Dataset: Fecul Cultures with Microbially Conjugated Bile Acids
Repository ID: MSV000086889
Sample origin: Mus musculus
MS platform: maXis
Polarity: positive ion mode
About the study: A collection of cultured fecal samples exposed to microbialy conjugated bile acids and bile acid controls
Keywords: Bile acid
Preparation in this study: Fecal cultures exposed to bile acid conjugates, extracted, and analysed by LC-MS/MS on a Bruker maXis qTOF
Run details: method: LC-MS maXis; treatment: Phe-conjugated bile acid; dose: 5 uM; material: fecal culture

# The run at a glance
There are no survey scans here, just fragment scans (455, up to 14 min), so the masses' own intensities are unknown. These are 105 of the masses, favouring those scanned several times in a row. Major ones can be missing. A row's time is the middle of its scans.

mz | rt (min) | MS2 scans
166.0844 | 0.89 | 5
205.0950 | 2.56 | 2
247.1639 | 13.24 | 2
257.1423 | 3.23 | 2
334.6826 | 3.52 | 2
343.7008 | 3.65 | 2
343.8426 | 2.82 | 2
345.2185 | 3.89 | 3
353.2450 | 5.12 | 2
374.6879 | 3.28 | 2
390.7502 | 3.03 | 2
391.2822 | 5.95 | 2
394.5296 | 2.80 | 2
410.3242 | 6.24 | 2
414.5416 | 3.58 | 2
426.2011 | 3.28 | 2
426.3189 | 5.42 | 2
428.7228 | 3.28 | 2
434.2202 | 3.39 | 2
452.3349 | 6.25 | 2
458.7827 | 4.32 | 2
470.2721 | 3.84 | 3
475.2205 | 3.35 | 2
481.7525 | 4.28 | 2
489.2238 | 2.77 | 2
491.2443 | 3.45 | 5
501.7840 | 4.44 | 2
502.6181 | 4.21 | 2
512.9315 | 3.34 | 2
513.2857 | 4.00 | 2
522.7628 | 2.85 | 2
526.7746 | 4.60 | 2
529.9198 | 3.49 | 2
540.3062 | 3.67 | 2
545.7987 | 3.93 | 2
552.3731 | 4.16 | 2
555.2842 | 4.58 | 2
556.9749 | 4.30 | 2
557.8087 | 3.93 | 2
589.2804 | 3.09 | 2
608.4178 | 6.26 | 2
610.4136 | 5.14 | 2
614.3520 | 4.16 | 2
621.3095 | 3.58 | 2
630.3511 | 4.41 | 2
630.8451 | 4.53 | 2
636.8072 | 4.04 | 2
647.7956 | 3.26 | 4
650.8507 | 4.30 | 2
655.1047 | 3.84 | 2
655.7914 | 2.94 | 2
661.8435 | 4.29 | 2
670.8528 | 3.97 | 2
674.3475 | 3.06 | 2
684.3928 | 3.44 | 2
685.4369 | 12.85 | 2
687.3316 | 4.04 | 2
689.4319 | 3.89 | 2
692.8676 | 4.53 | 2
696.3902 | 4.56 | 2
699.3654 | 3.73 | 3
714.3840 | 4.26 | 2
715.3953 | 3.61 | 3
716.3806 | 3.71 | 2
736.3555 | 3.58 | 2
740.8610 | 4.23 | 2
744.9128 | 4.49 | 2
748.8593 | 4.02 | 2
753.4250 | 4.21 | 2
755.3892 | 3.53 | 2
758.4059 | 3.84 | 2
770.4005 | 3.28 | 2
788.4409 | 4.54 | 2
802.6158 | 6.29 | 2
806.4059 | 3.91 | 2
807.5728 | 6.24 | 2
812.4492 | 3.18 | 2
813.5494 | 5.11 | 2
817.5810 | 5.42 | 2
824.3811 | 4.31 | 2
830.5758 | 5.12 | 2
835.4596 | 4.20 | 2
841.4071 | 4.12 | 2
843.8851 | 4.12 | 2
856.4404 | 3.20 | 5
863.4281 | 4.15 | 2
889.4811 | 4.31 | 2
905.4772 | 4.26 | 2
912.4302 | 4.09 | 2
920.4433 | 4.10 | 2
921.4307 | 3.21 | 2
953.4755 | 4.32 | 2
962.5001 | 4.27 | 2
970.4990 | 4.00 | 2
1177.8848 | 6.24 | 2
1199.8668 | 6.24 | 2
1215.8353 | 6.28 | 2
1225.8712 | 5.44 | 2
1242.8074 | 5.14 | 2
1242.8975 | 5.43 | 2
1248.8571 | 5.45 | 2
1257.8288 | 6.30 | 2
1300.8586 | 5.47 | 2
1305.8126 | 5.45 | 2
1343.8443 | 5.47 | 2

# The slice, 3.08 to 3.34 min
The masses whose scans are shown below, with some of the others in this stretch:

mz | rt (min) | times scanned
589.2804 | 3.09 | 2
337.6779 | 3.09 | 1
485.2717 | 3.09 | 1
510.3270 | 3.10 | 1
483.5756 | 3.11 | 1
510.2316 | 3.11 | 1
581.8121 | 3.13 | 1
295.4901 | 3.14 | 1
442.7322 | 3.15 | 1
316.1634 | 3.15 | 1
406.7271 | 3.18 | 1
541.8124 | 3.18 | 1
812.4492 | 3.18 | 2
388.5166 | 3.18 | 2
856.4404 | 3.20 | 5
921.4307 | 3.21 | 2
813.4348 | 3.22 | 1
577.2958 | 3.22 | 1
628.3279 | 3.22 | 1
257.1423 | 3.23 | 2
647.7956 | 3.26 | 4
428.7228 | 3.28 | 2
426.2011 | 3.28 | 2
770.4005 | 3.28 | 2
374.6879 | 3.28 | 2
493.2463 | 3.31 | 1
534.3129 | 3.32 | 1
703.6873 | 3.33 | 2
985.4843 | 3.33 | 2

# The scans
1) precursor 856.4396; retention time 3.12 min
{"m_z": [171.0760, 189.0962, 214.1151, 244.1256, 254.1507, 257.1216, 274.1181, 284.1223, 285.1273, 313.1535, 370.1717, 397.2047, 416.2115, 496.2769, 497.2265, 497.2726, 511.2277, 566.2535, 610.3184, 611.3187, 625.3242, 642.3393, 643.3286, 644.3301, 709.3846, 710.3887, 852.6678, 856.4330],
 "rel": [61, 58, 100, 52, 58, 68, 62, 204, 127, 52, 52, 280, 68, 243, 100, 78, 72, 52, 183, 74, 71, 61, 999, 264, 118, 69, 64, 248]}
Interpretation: C37H62N9O14+; most likely C37H61N9O14 as [M+H]+. No structure assigned. This scan alone may not settle the call.
Annotated peaks: 189.0962 = C6H13N4O3+; 254.1507 = C17H20NO+; 856.4330 = C37H62N9O14+ (precursor)

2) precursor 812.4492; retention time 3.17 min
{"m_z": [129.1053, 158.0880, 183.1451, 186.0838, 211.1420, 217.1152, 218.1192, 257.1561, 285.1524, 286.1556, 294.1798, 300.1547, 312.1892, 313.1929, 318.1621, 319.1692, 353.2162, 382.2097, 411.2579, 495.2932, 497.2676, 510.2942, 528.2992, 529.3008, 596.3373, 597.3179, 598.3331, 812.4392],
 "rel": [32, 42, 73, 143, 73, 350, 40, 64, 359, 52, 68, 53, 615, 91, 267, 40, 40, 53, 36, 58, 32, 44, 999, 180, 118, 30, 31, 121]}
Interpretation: C36H62N9O12+; most likely C36H61N9O12 as [M+H]+. No structure assigned.
Annotated peaks: 211.1420 = C11H19N2O2+; 300.1547 = C14H18N7O+; 382.2097 = C22H28N3O3+; 812.4392 = C36H62N9O12+ (precursor)

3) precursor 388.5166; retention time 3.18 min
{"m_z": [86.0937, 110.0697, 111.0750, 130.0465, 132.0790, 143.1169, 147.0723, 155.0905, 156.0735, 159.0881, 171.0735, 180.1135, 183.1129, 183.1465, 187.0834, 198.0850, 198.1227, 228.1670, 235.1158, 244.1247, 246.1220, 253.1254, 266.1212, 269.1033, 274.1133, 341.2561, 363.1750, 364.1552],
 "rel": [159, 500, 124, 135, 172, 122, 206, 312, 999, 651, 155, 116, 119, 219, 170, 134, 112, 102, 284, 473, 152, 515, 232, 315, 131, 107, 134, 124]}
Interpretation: Low-mass fragments fit 143.1169 C7H15N2O+, 132.0790 C9H10N+, 110.0697 C5H8N3+. Often a marker: 110.0697 (histidine immonium); isomers are possible.

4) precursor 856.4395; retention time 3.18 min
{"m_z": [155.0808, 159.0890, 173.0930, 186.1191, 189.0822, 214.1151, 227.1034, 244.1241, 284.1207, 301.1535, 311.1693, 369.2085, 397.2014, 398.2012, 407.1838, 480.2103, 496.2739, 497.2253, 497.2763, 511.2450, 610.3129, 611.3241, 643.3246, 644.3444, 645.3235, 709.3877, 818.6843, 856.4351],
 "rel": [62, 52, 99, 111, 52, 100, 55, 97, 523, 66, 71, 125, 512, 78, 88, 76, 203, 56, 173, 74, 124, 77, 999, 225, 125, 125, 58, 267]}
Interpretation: C37H62N9O14+; most likely C37H61N9O14 as [M+H]+. No structure assigned. Class: Carboxylic acids and derivatives.
Annotated peaks: 155.0808 = C7H11N2O2+; 284.1207 = C12H18N3O5+; 856.4351 = C37H62N9O14+ (precursor)
Candidates for C37H61N9O14 [M+H]+, with the chance of each: CCC(C)C(NC(=O)C(CCC(=O)O)NC(=O)CNC(=O)C1CCCN1C(=O)C(NC(=O)C(N)CC(N)=O)C(C)C)C(=O)NC(C(=O)NC(CCC(=O)O)C(=O)O)C(C)C (in silico): 7%; CC(C)CC(NC(=O)C(CCC(=O)O)NC(=O)CNC(=O)C1CCCN1C(=O)C(NC(=O)C(N)CC(N)=O)C(C)C)C(=O)NC(C(=O)NC(CCC(=O)O)C(=O)O)C(C)C (in silico): 4%; not listed: 89%

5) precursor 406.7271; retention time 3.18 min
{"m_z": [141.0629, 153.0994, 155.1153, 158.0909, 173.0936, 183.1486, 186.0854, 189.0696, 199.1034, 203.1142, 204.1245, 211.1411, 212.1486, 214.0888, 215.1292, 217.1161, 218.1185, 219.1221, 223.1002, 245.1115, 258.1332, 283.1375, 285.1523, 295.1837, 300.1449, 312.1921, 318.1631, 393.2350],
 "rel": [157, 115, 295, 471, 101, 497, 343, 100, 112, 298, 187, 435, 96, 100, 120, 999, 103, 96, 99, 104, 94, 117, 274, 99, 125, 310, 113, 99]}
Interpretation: Low-mass fragments fit 158.0909 C6H12N3O2+.

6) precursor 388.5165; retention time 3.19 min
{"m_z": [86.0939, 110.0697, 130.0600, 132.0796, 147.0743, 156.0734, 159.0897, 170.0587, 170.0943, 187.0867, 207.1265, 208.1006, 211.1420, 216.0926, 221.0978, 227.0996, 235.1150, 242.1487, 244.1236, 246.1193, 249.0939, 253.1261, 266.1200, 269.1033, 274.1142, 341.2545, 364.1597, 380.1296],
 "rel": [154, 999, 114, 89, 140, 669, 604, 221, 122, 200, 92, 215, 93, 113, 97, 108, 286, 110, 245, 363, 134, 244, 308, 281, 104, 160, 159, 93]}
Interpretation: Low-mass fragments fit 170.0943 C12H12N+, 159.0897 C10H11N2+, 147.0743 C5H11N2O3+, 132.0796 C9H10N+, 110.0697 C5H8N3+. Often a marker: 159.0897 (tryptophan immonium), 110.0697 (histidine immonium); isomers are possible.

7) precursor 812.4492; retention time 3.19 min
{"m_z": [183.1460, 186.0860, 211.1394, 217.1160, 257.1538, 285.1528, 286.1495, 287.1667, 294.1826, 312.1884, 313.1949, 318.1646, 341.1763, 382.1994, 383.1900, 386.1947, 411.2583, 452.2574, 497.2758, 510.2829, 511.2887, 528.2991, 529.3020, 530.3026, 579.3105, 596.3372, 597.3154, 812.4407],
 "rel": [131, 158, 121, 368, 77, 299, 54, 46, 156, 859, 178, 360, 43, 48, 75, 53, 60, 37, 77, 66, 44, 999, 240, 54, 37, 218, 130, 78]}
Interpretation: C36H62N9O12+; most likely C36H61N9O12 as [M+H]+. No structure assigned.
Annotated peaks: 186.0860 = C7H12N3O3+; 217.1160 = C9H17N2O4+; 257.1538 = C6H21N6O5+; 294.1826 = C20H24NO+; 312.1884 = C15H26N3O4+; 597.3154 = C22H45N8O11+; 812.4407 = C36H62N9O12+ (precursor)

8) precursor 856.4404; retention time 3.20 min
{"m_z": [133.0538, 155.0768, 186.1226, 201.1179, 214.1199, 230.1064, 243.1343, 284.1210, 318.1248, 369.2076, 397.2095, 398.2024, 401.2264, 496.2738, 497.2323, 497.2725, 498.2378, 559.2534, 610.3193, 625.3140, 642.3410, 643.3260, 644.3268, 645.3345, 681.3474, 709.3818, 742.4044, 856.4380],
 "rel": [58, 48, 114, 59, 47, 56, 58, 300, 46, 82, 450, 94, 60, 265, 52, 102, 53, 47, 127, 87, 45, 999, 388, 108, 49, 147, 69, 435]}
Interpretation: C37H62N9O14+; most likely C37H61N9O14 as [M+H]+. No structure assigned.
Annotated peaks: 186.1226 = C8H16N3O2+; 214.1199 = C14H16NO+; 284.1210 = C12H18N3O5+; 856.4380 = C37H62N9O14+ (precursor)
Candidates for C37H61N9O14 [M+H]+, with the chance of each: CCC(C)C(NC(=O)C(CCC(=O)O)NC(=O)CNC(=O)C1CCCN1C(=O)C(NC(=O)C(N)CC(N)=O)C(C)C)C(=O)NC(C(=O)NC(CCC(=O)O)C(=O)O)C(C)C (in silico): 7%; CC(C)CC(NC(=O)C(CCC(=O)O)NC(=O)CNC(=O)C1CCCN1C(=O)C(NC(=O)C(N)CC(N)=O)C(C)C)C(=O)NC(C(=O)NC(CCC(=O)O)C(=O)O)C(C)C (in silico): 4%; not listed: 89%

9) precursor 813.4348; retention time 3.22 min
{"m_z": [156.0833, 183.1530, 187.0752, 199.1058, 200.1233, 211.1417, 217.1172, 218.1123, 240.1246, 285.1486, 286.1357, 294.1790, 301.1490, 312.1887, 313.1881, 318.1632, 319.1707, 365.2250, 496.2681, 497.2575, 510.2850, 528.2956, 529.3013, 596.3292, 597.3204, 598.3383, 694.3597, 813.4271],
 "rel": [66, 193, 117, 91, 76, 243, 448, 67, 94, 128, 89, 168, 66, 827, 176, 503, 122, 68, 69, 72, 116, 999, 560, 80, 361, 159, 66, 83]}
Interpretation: C36H61N8O13+; most likely C36H60N8O13 as [M+H]+. No structure assigned. This scan alone may not settle the call.
Annotated peaks: 199.1058 = C9H15N2O3+; 211.1417 = C11H19N2O2+; 285.1486 = C7H21N6O6+; 294.1790 = C15H24N3O3+; 313.1881 = C19H25N2O2+; 596.3292 = C33H46N3O7+; 694.3597 = C33H52N5O11+; 813.4271 = C36H61N8O13+ (precursor)

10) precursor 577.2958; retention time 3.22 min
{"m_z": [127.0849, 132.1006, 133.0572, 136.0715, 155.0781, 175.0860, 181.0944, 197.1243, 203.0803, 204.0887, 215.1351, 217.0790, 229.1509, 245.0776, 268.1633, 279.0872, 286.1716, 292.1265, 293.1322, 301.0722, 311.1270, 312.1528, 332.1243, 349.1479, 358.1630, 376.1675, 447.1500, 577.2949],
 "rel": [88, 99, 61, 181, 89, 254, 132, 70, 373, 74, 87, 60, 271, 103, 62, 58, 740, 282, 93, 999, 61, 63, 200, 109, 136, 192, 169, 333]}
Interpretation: C27H41N6O8+; most likely C27H40N6O8 as [M+H]+. No structure assigned.
Annotated peaks: 127.0849 = C6H11N2O+; 132.1006 = C6H14NO2+; 181.0944 = C7H11N5O+•; 203.0803 = C11H11N2O2+; 217.0790 = C8H13N2O5+; 245.0776 = C14H13O4+; 268.1633 = C13H22N3O3+; 286.1716 = C11H22N6O3+•; 292.1265 = C14H18N3O4+; 312.1528 = C14H22N3O5+; 349.1479 = C16H21N4O5+; 358.1630 = C20H24NO5+; 376.1675 = C15H26N3O8+; 577.2949 = C27H41N6O8+ (precursor)
Candidates for C27H40N6O8 [M+H]+, with the chance of each: CC(C)CC(NC(=O)C1CCCN1C(=O)CNC(=O)C(CCC(N)=O)NC(=O)C(N)Cc1ccc(O)cc1)C(=O)O (in silico): 8%; CCC(C)C(NC(=O)C1CCCN1C(=O)CNC(=O)C(CCC(N)=O)NC(=O)C(N)Cc1ccc(O)cc1)C(=O)O (in silico): 3%; not listed: 89%

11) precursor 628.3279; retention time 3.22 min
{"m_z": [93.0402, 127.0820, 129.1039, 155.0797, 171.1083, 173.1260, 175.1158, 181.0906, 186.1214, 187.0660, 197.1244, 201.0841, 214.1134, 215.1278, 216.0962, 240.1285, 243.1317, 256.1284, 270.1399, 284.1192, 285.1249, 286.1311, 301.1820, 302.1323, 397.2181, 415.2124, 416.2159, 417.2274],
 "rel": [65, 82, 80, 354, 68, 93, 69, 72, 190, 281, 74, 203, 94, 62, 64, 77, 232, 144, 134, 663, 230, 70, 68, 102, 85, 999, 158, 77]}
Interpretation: C27H46N7O10+; most likely C27H45N7O10 as [M+H]+. No structure assigned. This scan alone may not settle the call.
Annotated peaks: 155.0797 = C7H11N2O2+; 181.0906 = C4H13N4O4+; 186.1214 = C8H16N3O2+; 201.0841 = C6H11N5O3+•; 215.1278 = C12H15N4+; 240.1285 = C6H18N5O5+; 243.1317 = C11H19N2O4+; 256.1284 = C12H14N7+; 397.2181 = C21H33O7+; 417.2274 = C13H33N6O9+

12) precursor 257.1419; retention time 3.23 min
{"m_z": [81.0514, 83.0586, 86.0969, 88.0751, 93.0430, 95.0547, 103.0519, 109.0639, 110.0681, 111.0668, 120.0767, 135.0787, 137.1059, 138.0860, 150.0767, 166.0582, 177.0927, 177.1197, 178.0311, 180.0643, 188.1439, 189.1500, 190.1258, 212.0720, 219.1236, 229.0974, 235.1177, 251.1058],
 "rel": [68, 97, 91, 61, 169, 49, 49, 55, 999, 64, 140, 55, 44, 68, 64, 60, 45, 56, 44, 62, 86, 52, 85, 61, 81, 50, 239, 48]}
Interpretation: Low-mass fragments fit 109.0639 C7H9O+, 88.0751 C4H10NO+.

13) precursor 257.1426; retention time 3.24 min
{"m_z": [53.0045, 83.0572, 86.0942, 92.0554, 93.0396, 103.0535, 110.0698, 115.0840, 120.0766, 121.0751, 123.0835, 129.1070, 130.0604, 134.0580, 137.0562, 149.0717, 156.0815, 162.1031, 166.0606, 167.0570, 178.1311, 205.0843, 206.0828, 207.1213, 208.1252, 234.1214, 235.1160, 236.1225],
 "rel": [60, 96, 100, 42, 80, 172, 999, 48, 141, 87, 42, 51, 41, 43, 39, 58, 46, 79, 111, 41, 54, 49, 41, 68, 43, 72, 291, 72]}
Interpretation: Low-mass fragments fit 121.0751 C7H9N2+, 110.0698 C5H8N3+. Often a marker: 110.0698 (histidine immonium); isomers are possible.

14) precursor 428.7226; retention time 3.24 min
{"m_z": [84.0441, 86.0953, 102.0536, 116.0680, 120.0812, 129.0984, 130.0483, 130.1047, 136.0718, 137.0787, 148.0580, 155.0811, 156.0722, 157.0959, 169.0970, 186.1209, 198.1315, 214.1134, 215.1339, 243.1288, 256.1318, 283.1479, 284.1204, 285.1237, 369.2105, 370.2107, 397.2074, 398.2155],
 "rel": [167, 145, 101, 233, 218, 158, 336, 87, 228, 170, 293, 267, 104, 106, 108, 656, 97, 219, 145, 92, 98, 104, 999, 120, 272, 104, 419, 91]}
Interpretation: Low-mass fragments fit 157.0959 C7H13N2O2+, 130.0483 C5H8NO3+, 102.0536 C4H8NO2+, 86.0953 C5H12N+, 84.0441 C4H6NO+. Often a marker: 84.0441 (glutamate or glutamine fragment); isomers are possible.

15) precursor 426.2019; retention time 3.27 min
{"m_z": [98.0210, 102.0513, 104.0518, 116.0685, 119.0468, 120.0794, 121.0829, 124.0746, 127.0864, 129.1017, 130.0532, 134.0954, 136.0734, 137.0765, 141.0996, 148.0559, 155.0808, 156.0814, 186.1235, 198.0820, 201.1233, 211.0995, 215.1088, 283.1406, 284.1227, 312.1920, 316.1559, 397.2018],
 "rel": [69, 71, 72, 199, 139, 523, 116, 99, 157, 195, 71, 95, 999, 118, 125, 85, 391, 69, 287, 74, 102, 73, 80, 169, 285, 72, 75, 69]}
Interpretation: Composition C23H28N3O5+; not identified further. Class: Carboxylic acids and derivatives.
Annotated peaks: 119.0468 = C6H5N3+•; 120.0794 = C8H10N+; 124.0746 = C7H10NO+; 129.1017 = C6H13N2O+; 134.0954 = C9H12N+; 155.0808 = C7H11N2O2+; 201.1233 = C12H15N3+•; 283.1406 = C17H19N2O2+; 284.1227 = C12H18N3O5+; 312.1920 = C20H26NO2+

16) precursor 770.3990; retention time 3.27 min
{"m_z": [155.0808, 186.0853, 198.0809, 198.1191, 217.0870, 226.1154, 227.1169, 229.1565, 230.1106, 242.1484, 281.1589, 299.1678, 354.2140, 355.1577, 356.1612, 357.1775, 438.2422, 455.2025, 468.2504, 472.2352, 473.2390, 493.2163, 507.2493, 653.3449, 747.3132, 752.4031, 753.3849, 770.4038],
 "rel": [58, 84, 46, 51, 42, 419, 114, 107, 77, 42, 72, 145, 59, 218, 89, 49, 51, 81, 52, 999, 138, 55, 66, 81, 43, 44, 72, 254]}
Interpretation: Ion formula probably C33H56N9O12+.
Annotated peaks: 155.0808 = C7H11N2O2+; 186.0853 = C7H12N3O3+; 229.1565 = C16H21O+; 230.1106 = C9H16N3O4+; 242.1484 = C11H20N3O3+; 281.1589 = C13H21N4O3+; 354.2140 = C21H28N3O2+; 653.3449 = C30H49N6O10+; 770.4038 = C33H56N9O12+ (precursor)

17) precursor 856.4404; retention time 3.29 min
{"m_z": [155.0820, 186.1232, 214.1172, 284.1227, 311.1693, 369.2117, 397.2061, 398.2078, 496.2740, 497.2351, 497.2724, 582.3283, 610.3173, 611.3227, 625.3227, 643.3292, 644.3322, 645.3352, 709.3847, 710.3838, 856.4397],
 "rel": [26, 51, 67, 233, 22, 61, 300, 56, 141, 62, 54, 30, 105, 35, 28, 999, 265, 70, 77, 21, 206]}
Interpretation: C37H62N9O14+; most likely C37H61N9O14 as [M+H]+. No structure assigned. Class: Carboxylic acids and derivatives.
Annotated peaks: 214.1172 = C9H16N3O3+; 856.4397 = C37H62N9O14+ (precursor)
Candidates for C37H61N9O14 [M+H]+, with the chance of each: CCC(C)C(NC(=O)C(CCC(=O)O)NC(=O)CNC(=O)C1CCCN1C(=O)C(NC(=O)C(N)CC(N)=O)C(C)C)C(=O)NC(C(=O)NC(CCC(=O)O)C(=O)O)C(C)C (in silico): 7%; CC(C)CC(NC(=O)C(CCC(=O)O)NC(=O)CNC(=O)C1CCCN1C(=O)C(NC(=O)C(N)CC(N)=O)C(C)C)C(=O)NC(C(=O)NC(CCC(=O)O)C(=O)O)C(C)C (in silico): 4%; not listed: 89%

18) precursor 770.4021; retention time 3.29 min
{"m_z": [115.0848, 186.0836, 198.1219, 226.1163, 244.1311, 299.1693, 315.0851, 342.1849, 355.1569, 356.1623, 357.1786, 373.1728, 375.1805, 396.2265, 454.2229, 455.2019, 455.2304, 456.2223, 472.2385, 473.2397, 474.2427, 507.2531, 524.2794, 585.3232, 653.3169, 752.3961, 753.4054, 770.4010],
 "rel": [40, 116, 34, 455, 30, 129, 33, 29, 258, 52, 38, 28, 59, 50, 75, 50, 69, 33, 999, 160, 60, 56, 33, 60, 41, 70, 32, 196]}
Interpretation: Ion formula probably C33H56N9O12+.
Annotated peaks: 226.1163 = C10H16N3O3+; 653.3169 = C28H45N8O10+; 770.4010 = C33H56N9O12+ (precursor)

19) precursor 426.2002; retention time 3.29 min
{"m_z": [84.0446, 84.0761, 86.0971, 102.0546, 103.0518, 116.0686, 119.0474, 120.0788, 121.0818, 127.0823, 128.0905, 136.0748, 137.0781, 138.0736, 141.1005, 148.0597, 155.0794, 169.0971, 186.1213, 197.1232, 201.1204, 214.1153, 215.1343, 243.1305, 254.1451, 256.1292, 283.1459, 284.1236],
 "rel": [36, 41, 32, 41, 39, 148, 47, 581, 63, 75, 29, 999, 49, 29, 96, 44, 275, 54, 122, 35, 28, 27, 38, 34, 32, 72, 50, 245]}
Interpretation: Tentatively Phe-Tyr-Pro, NC(Cc1ccccc1)C(=O)NC(Cc1ccc(O)cc1)C(=O)N1CCCC1C(=O)O or a related isomer (C23H27N3O5, [M+H]+).
Annotated peaks: 102.0546 = C4H8NO2+; 116.0686 = C5H10NO2+; 119.0474 = C8H7O+; 120.0788 = C8H10N+; 136.0748 = C8H10NO+; 141.1005 = C7H13N2O+; 148.0597 = C5H10NO4+; 155.0794 = C7H11N2O2+; 186.1213 = C8H16N3O2+; 283.1459 = C22H19+

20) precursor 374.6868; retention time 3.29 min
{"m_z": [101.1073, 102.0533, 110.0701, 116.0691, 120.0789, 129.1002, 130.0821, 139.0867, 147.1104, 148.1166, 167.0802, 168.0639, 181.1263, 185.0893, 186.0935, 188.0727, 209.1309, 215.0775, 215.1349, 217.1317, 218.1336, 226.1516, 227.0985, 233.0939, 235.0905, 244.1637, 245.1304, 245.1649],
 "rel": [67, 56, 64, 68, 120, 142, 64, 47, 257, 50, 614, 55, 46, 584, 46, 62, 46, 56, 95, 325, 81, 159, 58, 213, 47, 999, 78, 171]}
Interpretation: Low-mass fragments fit 167.0802 C8H11N2O2+, 120.0789 C8H10N+, 116.0691 C5H10NO2+, 110.0701 C5H8N3+, 102.0533 C4H8NO2+.

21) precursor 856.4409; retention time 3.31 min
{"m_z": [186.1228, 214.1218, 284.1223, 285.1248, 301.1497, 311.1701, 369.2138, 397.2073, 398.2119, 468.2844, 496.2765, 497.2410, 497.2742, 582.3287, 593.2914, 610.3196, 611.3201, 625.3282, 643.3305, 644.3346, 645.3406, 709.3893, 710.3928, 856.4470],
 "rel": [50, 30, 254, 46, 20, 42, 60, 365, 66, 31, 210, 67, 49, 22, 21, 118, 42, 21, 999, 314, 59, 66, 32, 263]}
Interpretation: C37H62N9O14+; most likely C37H61N9O14 as [M+H]+. No structure assigned.
Annotated peaks: 186.1228 = C8H16N3O2+; 369.2138 = C22H29N2O3+; 496.2765 = C28H38N3O5+; 709.3893 = C30H57N6O13+
Candidates for C37H61N9O14 [M+H]+, with the chance of each: CCC(C)C(NC(=O)C(CCC(=O)O)NC(=O)CNC(=O)C1CCCN1C(=O)C(NC(=O)C(N)CC(N)=O)C(C)C)C(=O)NC(C(=O)NC(CCC(=O)O)C(=O)O)C(C)C (in silico): 7%; CC(C)CC(NC(=O)C(CCC(=O)O)NC(=O)CNC(=O)C1CCCN1C(=O)C(NC(=O)C(N)CC(N)=O)C(C)C)C(=O)NC(C(=O)NC(CCC(=O)O)C(=O)O)C(C)C (in silico): 4%; not listed: 89%

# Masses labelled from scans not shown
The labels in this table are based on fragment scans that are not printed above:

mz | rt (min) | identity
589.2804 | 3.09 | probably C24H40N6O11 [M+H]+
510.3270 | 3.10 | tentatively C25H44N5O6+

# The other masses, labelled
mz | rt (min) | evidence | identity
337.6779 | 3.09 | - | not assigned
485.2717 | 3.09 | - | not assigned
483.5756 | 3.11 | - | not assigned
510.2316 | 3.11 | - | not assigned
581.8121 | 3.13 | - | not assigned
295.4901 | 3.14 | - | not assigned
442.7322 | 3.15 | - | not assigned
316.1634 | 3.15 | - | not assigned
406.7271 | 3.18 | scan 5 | not assigned
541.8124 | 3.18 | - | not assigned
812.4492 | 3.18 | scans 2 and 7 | probably C36H61N9O12 [M+H]+
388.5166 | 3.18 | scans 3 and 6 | not assigned
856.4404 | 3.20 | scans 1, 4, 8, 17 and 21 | probably C37H61N9O14 [M+H]+
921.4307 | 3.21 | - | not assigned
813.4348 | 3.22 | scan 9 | probably C36H60N8O13 [M+H]+
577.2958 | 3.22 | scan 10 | probably C27H40N6O8 [M+H]+
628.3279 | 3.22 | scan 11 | probably C27H45N7O10 [M+H]+
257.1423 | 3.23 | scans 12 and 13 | not assigned
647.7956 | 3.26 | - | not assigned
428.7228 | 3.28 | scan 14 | not assigned
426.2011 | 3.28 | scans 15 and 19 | tentatively Phe-Tyr-Pro or an isomer, C23H27N3O5 [M+H]+
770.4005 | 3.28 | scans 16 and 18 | tentatively C33H56N9O12+
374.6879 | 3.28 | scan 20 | not assigned
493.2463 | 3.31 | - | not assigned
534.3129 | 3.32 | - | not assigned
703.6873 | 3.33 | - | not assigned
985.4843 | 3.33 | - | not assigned